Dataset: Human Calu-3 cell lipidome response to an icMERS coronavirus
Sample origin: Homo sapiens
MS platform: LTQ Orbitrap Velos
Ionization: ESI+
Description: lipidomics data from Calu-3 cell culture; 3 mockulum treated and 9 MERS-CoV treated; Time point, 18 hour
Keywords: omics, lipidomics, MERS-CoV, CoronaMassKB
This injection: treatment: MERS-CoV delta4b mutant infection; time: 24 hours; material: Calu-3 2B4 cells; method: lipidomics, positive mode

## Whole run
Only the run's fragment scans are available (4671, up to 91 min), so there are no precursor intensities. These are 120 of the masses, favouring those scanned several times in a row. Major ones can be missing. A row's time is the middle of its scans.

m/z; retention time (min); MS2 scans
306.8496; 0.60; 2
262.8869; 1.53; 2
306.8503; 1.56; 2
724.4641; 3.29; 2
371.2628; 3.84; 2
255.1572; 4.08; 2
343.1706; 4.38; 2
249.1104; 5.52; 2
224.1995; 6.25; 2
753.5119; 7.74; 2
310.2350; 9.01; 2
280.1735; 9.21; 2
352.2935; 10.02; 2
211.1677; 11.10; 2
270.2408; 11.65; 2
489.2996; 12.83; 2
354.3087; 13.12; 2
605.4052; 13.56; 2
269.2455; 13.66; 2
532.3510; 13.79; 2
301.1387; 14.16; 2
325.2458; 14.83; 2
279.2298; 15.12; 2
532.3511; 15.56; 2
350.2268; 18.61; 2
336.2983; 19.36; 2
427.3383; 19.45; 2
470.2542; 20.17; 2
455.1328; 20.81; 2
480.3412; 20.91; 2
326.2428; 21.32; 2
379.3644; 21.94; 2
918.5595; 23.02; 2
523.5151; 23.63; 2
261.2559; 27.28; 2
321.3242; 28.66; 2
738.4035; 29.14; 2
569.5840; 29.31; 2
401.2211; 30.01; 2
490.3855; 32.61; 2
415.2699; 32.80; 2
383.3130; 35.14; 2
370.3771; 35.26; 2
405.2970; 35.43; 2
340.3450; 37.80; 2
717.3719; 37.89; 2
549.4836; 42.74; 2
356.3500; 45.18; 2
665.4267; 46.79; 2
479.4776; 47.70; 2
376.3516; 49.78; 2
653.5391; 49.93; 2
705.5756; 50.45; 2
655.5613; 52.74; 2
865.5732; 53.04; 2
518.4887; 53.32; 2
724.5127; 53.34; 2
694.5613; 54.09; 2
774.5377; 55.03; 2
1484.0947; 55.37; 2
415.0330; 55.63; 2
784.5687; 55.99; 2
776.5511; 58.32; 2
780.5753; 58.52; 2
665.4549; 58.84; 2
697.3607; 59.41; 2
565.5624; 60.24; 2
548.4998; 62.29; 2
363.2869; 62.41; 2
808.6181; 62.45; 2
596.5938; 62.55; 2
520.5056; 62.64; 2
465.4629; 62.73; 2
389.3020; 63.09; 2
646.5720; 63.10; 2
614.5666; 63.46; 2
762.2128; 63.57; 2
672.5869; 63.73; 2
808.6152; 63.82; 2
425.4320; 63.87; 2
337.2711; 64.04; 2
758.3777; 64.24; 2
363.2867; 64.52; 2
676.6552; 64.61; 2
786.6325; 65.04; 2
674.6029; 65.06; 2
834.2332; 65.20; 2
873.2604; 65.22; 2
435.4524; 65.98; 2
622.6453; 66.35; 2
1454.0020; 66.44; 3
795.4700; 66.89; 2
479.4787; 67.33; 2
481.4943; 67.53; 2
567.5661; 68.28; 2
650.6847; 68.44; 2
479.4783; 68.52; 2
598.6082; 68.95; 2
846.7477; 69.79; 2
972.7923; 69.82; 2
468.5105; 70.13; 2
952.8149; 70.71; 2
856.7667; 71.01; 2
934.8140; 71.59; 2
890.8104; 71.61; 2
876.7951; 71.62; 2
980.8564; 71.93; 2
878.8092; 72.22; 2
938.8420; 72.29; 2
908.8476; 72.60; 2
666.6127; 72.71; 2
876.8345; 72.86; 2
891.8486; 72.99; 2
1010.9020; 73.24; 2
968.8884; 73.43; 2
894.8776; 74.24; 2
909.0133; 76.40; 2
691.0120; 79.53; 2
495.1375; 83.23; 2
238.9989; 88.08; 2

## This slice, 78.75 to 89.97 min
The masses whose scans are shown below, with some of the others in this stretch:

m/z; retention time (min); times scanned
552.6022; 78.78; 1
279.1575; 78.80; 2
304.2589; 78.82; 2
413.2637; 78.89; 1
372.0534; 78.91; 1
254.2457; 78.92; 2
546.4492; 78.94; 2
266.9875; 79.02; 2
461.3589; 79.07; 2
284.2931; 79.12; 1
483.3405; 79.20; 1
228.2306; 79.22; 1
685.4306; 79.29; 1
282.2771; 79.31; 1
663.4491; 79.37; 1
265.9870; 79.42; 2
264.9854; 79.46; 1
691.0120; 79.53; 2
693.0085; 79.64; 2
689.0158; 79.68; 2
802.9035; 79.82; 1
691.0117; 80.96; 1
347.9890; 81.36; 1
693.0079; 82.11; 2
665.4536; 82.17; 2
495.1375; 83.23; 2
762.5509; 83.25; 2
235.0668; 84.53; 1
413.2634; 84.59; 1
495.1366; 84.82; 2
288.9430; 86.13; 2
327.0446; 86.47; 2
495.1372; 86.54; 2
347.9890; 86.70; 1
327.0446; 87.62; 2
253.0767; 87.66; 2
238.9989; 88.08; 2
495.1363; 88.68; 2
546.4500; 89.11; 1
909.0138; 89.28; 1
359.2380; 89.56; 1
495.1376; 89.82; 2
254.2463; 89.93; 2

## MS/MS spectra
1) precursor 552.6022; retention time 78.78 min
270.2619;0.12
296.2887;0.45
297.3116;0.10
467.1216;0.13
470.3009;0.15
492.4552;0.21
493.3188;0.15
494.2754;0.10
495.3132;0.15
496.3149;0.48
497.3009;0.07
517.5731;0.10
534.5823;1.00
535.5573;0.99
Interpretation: Tentative composition C37H78NO+. A better scan would help confirm this.

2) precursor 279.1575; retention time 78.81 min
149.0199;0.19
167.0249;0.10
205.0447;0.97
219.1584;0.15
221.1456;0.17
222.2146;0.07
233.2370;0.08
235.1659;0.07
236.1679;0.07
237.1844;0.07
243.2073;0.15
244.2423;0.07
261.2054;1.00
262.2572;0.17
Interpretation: The ion is C16H23O4+. A better scan would help confirm this. Some main peaks are unassigned, so the spectrum may be mixed.

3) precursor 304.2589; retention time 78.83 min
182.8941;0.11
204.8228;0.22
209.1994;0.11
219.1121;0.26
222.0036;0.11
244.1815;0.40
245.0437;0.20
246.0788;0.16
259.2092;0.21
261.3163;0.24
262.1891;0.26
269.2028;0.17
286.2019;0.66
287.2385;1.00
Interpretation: Tentative composition C18H35NNaO+. Another ion of the same compound would help confirm this. Some main peaks are unassigned, so the spectrum may be mixed.

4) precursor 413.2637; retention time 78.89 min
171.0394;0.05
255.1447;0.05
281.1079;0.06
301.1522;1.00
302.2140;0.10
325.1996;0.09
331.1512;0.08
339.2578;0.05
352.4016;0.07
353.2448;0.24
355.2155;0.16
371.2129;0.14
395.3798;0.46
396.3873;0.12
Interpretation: Tentative composition C24H38NaO4+. A better scan would help confirm this.

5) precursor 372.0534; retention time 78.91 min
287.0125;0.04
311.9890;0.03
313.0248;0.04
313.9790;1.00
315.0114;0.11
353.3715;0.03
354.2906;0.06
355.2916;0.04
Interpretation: Reads as inorganic or metal-containing ion. A better scan would help confirm this. (p = 0.78)

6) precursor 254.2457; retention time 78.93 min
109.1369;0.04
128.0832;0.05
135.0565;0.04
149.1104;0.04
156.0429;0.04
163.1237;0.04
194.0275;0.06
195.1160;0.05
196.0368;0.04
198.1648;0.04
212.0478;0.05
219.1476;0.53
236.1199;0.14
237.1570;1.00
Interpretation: The ion is C16H32NO+. A better scan would help confirm this. Some main peaks are unassigned, so the spectrum may be mixed.

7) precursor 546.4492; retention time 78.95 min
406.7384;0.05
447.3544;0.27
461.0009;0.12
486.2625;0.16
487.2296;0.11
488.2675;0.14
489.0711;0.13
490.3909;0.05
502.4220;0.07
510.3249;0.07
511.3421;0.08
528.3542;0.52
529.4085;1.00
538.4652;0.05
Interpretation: Tentative composition C34H60NO4+. A better scan would help confirm this.

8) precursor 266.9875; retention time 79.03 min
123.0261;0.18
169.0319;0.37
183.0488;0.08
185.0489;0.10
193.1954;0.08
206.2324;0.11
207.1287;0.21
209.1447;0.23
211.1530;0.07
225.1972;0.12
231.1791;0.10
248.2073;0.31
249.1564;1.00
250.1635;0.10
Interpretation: Reads as inorganic or metal-containing ion. A better scan would help confirm this. (p = 0.78)

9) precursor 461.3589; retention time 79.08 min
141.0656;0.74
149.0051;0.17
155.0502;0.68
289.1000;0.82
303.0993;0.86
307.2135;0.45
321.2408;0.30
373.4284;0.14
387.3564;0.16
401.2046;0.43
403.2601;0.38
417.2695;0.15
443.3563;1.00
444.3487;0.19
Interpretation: Tentative composition C29H49O4+. A better scan would help confirm this. Some main peaks are unassigned, so the spectrum may be mixed.

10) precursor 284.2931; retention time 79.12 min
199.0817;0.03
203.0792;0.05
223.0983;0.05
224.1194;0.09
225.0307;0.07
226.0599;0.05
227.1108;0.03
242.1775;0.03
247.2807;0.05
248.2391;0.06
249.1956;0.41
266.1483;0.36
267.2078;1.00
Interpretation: Tentative composition C18H38NO+. Some main peaks are unassigned, so the spectrum may be mixed.

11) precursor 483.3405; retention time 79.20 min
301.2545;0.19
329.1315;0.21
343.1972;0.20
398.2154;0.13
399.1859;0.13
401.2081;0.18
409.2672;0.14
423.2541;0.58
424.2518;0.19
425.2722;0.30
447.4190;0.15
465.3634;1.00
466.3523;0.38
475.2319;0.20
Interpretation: The ion is C29H48NaO4+. A better scan would help confirm this.

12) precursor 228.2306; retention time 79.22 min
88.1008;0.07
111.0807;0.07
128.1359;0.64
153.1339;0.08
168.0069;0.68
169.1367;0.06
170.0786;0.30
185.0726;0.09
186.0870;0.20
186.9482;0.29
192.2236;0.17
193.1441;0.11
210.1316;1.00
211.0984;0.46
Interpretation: Tentative composition C14H30NO+. The call may need more than this one scan. Some main peaks are unassigned, so the spectrum may be mixed.

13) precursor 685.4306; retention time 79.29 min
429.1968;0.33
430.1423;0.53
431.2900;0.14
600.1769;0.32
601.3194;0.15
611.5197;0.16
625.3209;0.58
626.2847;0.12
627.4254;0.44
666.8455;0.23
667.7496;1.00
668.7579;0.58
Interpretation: The ion is C42H63NaO4P+. Another ion of the same compound would help confirm this.

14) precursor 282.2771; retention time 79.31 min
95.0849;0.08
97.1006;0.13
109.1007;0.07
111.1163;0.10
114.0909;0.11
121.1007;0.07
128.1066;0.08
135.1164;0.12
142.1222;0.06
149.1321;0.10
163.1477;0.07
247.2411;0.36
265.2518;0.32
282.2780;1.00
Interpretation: A weak lead: FA 18:1 amide, C18H35NO, [M+H]+. (p = 0.61).
Fragment ions:
- m/z 95.0849 C7H11+
- m/z 97.1006 C7H13+
- m/z 109.1007 C8H13+
- m/z 111.1163 C8H15+
- m/z 114.0909 C6H12NO+
- m/z 121.1007 C9H13+
- m/z 128.1066 C7H14NO+
- m/z 135.1164 C10H15+
- m/z 142.1222 C8H16NO+
- m/z 149.1321 C11H17+
- m/z 247.2411 C18H31+
- m/z 265.2518 C18H33O+
- m/z 282.2780 C18H36NO+ (precursor)

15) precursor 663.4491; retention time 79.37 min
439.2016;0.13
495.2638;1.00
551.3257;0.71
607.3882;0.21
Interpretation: Tentatively Tris(2,4-di-tert-butylphenyl)phosphate, CC(C)(C)c1ccc(OP(=O)(Oc2ccc(C(C)(C)C)cc2C(C)(C)C)Oc2ccc(C(C)(C)C)cc2C(C)(C)C)c(C(C)(C)C)c1 (C42H63O4P, [M+H]+). (p = 0.54). Likely class: Organic phosphoric acids and derivatives.
Structure candidates for C42H63O4P [M+H]+, most likely first:
- Tris(2,4-di-tert-butylphenyl)phosphate, CC(C)(C)c1ccc(OP(=O)(Oc2ccc(C(C)(C)C)cc2C(C)(C)C)Oc2ccc(C(C)(C)C)cc2C(C)(C)C)c(C(C)(C)C)c1, p=0.54
- tris(3,5-ditert-butylphenyl) phosphate, CC(C)(C)c1cc(OP(=O)(Oc2cc(C(C)(C)C)cc(C(C)(C)C)c2)Oc2cc(C(C)(C)C)cc(C(C)(C)C)c2)cc(C(C)(C)C)c1, p=0.04
- something else, p=0.42
Fragment ions:
- m/z 439.2016 C26H32O4P+
- m/z 495.2638 C30H40O4P+
- m/z 551.3257 C34H48O4P+
- m/z 607.3882 C38H56O4P+

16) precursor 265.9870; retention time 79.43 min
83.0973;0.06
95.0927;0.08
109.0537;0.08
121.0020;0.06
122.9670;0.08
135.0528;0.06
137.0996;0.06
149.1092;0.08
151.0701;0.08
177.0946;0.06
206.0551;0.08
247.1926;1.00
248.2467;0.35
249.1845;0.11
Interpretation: Reads as inorganic or metal-containing ion. A better scan would help confirm this. (p = 0.78)

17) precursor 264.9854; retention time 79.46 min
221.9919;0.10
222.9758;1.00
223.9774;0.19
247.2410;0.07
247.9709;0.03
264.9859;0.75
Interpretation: Tentative formulas, best first: C4H11O9P2+, score 0.09. Neutral losses: C2H2O to 222.9758.

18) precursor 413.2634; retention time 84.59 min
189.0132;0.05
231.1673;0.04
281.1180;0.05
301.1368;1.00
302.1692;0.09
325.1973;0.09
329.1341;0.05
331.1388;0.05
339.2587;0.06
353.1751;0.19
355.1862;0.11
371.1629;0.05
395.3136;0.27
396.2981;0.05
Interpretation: Tentative composition C24H38NaO4+.

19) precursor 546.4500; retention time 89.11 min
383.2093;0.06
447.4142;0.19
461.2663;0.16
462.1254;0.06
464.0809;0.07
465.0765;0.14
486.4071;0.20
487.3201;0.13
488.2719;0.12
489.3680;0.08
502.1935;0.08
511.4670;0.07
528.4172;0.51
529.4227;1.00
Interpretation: Tentative composition C34H60NO4+. A better scan would help confirm this. (p = 0.63).
Fragment ions:
- m/z 528.4172 C34H56O4+•
- m/z 529.4227 C34H57O4+

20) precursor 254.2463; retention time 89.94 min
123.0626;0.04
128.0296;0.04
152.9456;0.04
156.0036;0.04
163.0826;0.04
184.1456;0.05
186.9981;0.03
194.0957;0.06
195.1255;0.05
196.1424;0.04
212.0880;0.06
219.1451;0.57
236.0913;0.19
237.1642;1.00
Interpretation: The ion is C16H32NO+. A better scan would help confirm this. Some main peaks are unassigned, so the spectrum may be mixed.

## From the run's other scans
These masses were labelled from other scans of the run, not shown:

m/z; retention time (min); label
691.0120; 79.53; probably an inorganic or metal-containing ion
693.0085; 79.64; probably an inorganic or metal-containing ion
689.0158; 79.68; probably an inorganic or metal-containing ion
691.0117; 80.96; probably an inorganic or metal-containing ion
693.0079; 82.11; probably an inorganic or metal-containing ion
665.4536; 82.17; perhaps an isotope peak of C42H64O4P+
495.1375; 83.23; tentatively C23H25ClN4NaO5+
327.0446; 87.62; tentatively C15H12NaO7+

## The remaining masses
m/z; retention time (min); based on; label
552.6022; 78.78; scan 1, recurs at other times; tentatively C37H78NO+ (perhaps background, or a peak's tail)
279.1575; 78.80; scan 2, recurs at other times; probably C16H23O4+ (the spectrum may be mixed) (perhaps background, or a peak's tail)
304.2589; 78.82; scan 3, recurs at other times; tentatively C18H35NNaO+ (the spectrum may be mixed) (perhaps background, or a peak's tail)
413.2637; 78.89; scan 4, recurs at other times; tentatively C24H38NaO4+ (perhaps background, or a peak's tail)
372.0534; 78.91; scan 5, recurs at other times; probably an inorganic or metal-containing ion (perhaps background, or a peak's tail)
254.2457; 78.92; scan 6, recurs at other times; probably C16H32NO+ (the spectrum may be mixed) (perhaps background, or a peak's tail)
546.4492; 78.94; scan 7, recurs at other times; tentatively C34H60NO4+ (perhaps background, or a peak's tail)
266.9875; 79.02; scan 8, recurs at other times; probably an inorganic or metal-containing ion (perhaps background, or a peak's tail)
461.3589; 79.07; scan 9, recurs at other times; tentatively C29H49O4+ (the spectrum may be mixed) (perhaps background, or a peak's tail)
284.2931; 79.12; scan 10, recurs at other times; tentatively C18H38NO+ (the spectrum may be mixed) (perhaps background, or a peak's tail)
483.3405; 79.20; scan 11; probably C29H48NaO4+
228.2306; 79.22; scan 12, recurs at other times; tentatively C14H30NO+ (the spectrum may be mixed) (perhaps background, or a peak's tail)
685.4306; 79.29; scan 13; probably C42H63NaO4P+
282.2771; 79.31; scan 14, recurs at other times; tentatively FA 18:1 amide, C18H35NO [M+H]+, usually a lab contaminant (perhaps background, or a peak's tail)
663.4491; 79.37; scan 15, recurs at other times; tentatively Tris(2,4-di-tert-butylphenyl)phosphate, C42H63O4P [M+H]+, usually a lab contaminant (perhaps background, or a peak's tail)
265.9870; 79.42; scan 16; probably an inorganic or metal-containing ion
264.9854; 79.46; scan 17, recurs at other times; unassigned (perhaps background, or a peak's tail)
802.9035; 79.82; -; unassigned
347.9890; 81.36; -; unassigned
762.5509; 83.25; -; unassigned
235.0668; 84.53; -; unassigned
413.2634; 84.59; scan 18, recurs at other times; tentatively C24H38NaO4+ (perhaps background, or a peak's tail)
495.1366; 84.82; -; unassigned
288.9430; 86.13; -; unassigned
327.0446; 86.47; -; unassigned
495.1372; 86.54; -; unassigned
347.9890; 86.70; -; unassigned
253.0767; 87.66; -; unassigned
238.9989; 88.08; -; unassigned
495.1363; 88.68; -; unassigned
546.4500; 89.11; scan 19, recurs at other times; tentatively C34H60NO4+ (perhaps background, or a peak's tail)
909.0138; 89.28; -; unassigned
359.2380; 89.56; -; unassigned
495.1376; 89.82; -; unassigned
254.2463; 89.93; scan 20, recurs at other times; probably C16H32NO+ (the spectrum may be mixed) (perhaps background, or a peak's tail)